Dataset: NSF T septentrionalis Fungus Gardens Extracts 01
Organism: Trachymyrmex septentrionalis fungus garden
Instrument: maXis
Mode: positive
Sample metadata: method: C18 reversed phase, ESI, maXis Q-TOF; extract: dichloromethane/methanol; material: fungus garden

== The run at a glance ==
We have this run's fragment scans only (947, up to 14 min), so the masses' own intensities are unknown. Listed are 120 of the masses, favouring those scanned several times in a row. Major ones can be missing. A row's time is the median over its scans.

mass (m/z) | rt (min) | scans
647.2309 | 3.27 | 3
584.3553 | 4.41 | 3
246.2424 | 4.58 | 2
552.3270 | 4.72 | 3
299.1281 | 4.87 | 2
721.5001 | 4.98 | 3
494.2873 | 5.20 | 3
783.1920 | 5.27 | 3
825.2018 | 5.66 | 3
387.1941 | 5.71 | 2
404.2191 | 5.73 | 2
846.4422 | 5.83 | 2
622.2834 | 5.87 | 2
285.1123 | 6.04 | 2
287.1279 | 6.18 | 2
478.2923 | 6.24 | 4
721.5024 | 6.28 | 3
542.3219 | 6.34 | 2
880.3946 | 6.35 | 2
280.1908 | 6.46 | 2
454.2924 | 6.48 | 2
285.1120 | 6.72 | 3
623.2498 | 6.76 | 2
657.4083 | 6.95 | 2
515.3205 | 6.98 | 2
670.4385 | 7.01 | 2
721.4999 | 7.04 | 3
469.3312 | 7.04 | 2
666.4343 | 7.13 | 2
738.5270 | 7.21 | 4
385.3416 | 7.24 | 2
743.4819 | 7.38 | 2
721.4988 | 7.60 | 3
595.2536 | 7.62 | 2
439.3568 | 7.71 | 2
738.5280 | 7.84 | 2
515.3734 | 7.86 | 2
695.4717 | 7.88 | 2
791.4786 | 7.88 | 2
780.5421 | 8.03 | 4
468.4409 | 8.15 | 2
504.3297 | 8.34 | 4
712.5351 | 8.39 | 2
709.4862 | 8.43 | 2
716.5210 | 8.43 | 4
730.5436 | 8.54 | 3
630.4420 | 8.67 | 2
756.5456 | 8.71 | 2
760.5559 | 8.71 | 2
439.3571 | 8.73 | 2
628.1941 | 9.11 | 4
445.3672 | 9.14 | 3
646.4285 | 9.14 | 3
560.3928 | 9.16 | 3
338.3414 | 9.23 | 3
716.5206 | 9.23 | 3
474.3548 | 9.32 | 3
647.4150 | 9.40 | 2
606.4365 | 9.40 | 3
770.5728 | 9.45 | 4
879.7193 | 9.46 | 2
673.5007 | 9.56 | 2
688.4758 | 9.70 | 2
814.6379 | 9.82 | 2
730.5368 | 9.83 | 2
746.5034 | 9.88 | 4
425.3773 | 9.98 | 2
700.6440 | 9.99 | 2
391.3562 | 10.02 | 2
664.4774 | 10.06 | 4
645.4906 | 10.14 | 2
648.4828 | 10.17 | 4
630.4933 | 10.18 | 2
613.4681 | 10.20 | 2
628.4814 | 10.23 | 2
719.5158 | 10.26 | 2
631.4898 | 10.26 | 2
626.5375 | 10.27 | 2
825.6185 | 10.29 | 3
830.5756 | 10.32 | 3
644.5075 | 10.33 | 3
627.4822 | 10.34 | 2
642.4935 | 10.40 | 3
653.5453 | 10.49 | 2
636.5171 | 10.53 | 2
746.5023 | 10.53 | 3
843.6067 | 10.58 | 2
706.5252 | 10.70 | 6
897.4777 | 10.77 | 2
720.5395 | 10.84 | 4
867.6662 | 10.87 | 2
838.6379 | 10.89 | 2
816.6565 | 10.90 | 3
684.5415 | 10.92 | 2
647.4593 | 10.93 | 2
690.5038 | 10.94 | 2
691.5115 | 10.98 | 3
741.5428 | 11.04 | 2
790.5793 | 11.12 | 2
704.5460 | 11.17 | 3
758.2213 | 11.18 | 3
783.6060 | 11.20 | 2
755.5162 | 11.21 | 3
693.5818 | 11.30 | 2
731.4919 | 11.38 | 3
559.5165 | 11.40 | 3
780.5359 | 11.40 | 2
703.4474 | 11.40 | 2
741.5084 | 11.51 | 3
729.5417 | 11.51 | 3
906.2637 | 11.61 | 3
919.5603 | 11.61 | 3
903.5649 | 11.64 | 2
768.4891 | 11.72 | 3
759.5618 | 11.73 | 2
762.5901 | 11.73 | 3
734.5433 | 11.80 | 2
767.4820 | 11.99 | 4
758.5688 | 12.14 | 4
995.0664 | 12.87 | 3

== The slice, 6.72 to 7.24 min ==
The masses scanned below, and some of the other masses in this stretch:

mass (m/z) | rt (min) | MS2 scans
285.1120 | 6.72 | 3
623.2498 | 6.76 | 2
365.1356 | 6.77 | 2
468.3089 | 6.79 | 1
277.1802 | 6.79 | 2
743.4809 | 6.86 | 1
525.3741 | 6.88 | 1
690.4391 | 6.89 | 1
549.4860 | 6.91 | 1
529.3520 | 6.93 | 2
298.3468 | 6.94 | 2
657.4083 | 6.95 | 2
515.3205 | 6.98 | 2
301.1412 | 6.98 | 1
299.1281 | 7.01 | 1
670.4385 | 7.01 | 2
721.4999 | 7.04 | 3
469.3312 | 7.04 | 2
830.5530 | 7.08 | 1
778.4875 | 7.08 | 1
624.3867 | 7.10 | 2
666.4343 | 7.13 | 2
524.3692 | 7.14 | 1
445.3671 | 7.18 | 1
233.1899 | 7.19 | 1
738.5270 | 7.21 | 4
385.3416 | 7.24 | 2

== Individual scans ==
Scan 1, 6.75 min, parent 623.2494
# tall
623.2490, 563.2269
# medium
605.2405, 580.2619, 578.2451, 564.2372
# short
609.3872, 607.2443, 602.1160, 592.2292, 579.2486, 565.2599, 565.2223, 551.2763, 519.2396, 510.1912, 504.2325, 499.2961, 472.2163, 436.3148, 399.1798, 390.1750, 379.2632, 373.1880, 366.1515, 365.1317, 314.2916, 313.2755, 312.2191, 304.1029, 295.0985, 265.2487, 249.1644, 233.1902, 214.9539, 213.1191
C35H35N4O7+; most likely C35H34N4O7 as [M+H]+. No structure assigned. Class: Tetrapyrroles and derivatives. This scan alone may not settle the call.
Chance of each structure for C35H34N4O7 [M+H]+: CCC1=C(C)c2cc3nc(cc4[nH]c(c5c6[nH]c(cc1n2)c(C)c6C(=O)OC5=O)C(CCC(=O)OC)C4C)C(C)=C3C=CC(=O)O: 13% | C=CC1=C(C)C2=NC1=CC1=NC(=CC3=NC4=C(C5=NC(=C2)C(C)C5CCC(=O)O)C(O)(C(=O)OC)OC(=O)C4=C3C)C(CC)=C1C (in silico): 6% | none of these: 81%
Peak assignments: 213.1191 C5H17N4O5+ | 233.1902 C16H25O+ | 249.1644 C19H21+ | 295.0985 C19H11N4+ | 365.1317 C29H17+ | 510.1912 C31H28NO6+ | 563.2269 C33H31N4O5+ | 605.2405 C35H33N4O6+ | 623.2490 precursor

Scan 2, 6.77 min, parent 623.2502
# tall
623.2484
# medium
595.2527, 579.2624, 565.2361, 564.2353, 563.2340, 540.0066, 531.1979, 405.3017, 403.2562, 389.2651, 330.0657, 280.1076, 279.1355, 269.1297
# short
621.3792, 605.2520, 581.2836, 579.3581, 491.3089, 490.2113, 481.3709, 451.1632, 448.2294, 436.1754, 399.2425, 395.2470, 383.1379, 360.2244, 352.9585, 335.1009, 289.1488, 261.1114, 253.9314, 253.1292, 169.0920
Composition C35H35N4O7+; not identified further. This scan alone may not settle the call.

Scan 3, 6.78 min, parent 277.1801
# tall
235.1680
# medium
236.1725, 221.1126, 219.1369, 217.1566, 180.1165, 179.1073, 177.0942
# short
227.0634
C17H25O3+; most likely C17H24O3 as [M+H]+. No structure assigned. This scan alone may not settle the call.
Chance of each structure for C17H24O3 [M+H]+: (2,6-ditert-butyl-4-formylphenyl) acetate, CC(=O)Oc1c(C(C)(C)C)cc(C=O)cc1C(C)(C)C: 10% | none of these: 90%
Peak assignments: 179.1073 C11H15O2+ | 219.1369 C14H19O2+ | 235.1680 C15H23O2+

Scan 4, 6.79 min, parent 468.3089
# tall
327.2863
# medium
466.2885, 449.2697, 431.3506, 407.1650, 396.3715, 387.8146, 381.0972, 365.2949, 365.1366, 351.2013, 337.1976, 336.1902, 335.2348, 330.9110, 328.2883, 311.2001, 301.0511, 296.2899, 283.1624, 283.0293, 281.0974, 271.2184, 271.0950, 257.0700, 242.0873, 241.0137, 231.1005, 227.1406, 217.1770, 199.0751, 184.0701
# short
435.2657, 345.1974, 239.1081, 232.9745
Composition C22H47NO7P+; not identified further.

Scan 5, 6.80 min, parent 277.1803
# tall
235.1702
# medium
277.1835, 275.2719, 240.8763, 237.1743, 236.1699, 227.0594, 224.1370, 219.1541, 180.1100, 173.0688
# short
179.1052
Composition C17H25O3+; not identified further. This scan alone may not settle the call.

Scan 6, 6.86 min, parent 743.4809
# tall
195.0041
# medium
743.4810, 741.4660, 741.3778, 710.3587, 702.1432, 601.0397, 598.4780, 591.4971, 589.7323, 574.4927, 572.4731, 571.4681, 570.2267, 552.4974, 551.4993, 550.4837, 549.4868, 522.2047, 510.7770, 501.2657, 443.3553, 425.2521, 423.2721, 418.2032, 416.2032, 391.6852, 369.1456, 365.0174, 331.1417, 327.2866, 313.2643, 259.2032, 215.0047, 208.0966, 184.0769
Tentative composition C38H73NaO10P+.
Peak assignments: 259.2032 C16H28NaO+ | 551.4993 C33H68NaO4+ | 571.4681 C35H64NaO4+ | 743.4810 precursor

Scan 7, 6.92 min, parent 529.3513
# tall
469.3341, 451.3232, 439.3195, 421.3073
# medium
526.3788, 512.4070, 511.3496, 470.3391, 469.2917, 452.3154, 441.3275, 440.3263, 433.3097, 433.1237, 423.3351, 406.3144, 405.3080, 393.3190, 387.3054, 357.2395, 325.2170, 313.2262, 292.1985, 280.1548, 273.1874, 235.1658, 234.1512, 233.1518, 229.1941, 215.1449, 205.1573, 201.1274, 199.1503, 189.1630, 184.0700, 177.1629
C32H49O6+; most likely C32H48O6 as [M+H]+. No structure assigned.

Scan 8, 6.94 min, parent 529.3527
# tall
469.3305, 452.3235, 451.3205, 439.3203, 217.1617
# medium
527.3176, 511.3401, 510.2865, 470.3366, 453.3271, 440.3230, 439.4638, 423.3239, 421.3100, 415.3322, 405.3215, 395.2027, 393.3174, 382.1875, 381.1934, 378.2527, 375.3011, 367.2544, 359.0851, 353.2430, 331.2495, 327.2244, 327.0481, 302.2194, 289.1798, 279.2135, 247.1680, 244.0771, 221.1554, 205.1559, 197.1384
Composition C32H49O6+; not identified further. Class: Prenol lipids.
Peak assignments: 247.1680 C16H23O2+ | 289.1798 C18H25O3+ | 421.3100 C29H41O2+ | 423.3239 C29H43O2+ | 439.3203 C29H43O3+ | 451.3205 C30H43O3+ | 469.3305 C30H45O4+ | 511.3401 C32H47O5+

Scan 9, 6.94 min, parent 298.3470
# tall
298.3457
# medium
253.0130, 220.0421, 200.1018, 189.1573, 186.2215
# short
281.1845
Tentative composition C20H44N+.

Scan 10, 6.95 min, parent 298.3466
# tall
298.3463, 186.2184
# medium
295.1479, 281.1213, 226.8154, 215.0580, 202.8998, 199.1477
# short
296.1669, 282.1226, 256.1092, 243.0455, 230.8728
Tentative composition C20H44N+.

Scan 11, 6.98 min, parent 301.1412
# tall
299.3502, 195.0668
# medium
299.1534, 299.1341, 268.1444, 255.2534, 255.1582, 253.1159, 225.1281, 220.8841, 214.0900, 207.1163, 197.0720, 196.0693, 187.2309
Tentative composition C16H22NaO4+. This scan alone may not settle the call.

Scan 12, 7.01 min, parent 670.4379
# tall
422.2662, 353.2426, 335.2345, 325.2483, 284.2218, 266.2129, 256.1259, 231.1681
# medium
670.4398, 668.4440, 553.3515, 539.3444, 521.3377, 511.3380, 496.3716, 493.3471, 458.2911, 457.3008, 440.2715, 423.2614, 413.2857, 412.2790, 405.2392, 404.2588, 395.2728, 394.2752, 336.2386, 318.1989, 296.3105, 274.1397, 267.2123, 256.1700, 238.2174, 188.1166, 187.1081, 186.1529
Tentatively Stephensiolide I, CCCCCCCCCCCC(=O)NC1C(=O)NC(CO)C(=O)NC(CO)C(=O)NC(C(C)C)C(=O)NC(C(C)CC)C(=O)OC1C or a related isomer (C33H59N5O9, [M+H]+). Class: Peptidomimetics.
Chance of each structure for C33H59N5O9 [M+H]+: Stephensiolide I, CCCCCCCCCCCC(=O)NC1C(=O)NC(CO)C(=O)NC(CO)C(=O)NC(C(C)C)C(=O)NC(C(C)CC)C(=O)OC1C: 27% | none of these: 73%
Peak assignments: 187.1081 C8H15N2O3+ | 238.2174 C15H28NO+ | 256.1259 C6H18N5O6+ | 256.1700 C17H22NO+ | 274.1397 C11H20N3O5+ | 284.2218 C16H30NO3+ | 325.2483 C18H33N2O3+ | 335.2345 C22H29N3+• | 353.2426 C19H33N2O4+ | 405.2392 C22H33N2O5+ | 412.2790 C21H38N3O5+ | 413.2857 C18H41N2O8+ | 440.2715 C17H38N5O8+ | 457.3008 C22H41N4O6+ | 493.3471 C24H49N2O8+ | 511.3380 C27H47N2O7+ | 521.3377 C32H45N2O4+ | 539.3444 C27H47N4O7+ | 553.3515 C32H47N3O5+• | 670.4398 precursor

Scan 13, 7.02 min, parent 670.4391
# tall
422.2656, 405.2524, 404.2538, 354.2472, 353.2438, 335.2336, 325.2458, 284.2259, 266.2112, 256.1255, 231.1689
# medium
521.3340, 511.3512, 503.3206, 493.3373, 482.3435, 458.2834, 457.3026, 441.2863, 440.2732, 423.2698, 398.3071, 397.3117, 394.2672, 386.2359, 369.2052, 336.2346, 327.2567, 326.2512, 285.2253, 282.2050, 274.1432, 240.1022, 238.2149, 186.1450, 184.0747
Tentatively Stephensiolide I, CCCCCCCCCCCC(=O)NC1C(=O)NC(CO)C(=O)NC(CO)C(=O)NC(C(C)C)C(=O)NC(C(C)CC)C(=O)OC1C or a related isomer (C33H59N5O9, [M+H]+). Class: Peptidomimetics.
Chance of each structure for C33H59N5O9 [M+H]+: Stephensiolide I, CCCCCCCCCCCC(=O)NC1C(=O)NC(CO)C(=O)NC(CO)C(=O)NC(C(C)C)C(=O)NC(C(C)CC)C(=O)OC1C: 27% | none of these: 73%
Peak assignments: 184.0747 C12H10NO+ | 240.1022 C15H14NO2+ | 256.1255 C6H18N5O6+ | 266.2112 C16H28NO2+ | 274.1432 C16H20NO3+ | 325.2458 C13H33N4O5+ | 327.2567 C22H33NO+• | 335.2336 C19H31N2O3+ | 353.2438 C19H33N2O4+ | 404.2538 C22H34N3O4+ | 405.2524 C23H35NO5+• | 422.2656 C22H36N3O5+ | 441.2863 C24H41O7+ | 457.3026 C22H41N4O6+ | 458.2834 C17H40N5O9+ | 482.3435 C22H48N3O8+ | 503.3206 C26H47O9+ | 511.3512 C31H47N2O4+ | 521.3340 C27H45N4O6+

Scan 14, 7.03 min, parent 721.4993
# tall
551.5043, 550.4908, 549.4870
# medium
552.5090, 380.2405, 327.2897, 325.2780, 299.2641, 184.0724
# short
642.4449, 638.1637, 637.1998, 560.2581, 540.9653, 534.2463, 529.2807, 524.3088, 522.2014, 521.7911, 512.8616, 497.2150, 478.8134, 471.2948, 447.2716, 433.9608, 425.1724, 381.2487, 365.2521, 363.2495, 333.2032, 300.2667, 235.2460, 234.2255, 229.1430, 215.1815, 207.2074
C38H74O10P+; most likely C38H73O10P as [M+H]+. No structure assigned.
Peak assignments: 327.2897 C20H39O3+ | 549.4870 C35H65O4+ | 551.5043 C35H67O4+

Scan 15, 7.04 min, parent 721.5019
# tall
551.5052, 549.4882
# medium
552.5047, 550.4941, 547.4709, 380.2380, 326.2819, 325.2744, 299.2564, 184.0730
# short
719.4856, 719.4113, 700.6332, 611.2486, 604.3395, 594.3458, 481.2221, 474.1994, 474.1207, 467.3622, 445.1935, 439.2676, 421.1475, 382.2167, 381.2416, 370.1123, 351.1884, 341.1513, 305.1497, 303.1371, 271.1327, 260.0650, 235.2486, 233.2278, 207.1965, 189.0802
C38H74O10P+; most likely C38H73O10P as [M+H]+. No structure assigned.
Peak assignments: 299.2564 C18H35O3+ | 325.2744 C20H37O3+ | 547.4709 C35H63O4+ | 549.4882 C35H65O4+ | 551.5052 C35H67O4+

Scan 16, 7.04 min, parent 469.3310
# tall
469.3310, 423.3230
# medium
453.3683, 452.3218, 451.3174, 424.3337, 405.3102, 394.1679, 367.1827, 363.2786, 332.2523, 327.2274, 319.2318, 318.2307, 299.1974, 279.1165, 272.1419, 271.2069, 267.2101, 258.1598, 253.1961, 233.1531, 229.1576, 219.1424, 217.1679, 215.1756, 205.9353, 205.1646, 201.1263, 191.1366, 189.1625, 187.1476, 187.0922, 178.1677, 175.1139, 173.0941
Composition C30H45O4+; not identified further.

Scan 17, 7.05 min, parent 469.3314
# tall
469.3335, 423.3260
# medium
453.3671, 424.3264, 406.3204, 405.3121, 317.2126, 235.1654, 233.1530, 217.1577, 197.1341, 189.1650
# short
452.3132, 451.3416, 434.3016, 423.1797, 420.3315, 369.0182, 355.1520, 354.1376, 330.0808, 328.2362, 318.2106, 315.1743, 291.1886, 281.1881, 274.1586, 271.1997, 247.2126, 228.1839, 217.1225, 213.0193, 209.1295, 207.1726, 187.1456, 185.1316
Composition C30H45O4+; not identified further.

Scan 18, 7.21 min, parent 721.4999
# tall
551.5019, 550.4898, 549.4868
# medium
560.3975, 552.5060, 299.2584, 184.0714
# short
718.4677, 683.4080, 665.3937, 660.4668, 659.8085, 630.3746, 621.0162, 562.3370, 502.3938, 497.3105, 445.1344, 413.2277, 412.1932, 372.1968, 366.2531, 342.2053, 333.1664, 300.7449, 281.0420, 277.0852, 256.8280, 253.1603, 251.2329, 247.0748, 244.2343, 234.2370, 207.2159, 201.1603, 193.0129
Tentative composition C38H74O10P+. This ion alone may not settle the call.
Peak assignments: 299.2584 C18H35O3+ | 549.4868 C35H65O4+ | 551.5019 C35H67O4+

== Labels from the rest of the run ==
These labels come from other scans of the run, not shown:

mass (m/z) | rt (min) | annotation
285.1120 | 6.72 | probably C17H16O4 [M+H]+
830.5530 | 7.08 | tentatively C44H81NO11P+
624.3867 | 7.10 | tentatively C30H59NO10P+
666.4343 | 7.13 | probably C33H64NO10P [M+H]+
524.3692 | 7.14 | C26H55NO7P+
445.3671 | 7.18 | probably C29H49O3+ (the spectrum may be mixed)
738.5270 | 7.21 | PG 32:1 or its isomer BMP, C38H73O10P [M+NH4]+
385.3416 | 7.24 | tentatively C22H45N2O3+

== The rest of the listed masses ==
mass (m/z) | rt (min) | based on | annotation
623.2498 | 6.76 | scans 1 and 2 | probably C35H34N4O7 [M+H]+
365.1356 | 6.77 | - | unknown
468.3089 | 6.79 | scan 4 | probably C22H47NO7P+
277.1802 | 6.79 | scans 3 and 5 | probably C17H24O3 [M+H]+
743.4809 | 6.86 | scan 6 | tentatively C38H73NaO10P+
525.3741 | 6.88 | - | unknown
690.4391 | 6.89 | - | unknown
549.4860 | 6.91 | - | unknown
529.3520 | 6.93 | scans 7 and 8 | probably C32H48O6 [M+H]+
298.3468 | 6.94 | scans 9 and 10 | tentatively C20H44N+
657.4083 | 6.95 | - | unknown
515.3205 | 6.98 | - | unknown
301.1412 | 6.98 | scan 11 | tentatively C16H22NaO4+
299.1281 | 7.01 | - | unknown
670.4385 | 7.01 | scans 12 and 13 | tentatively Stephensiolide I or an isomer, C33H59N5O9 [M+H]+
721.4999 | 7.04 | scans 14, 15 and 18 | probably C38H73O10P [M+H]+
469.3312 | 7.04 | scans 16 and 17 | probably C30H45O4+
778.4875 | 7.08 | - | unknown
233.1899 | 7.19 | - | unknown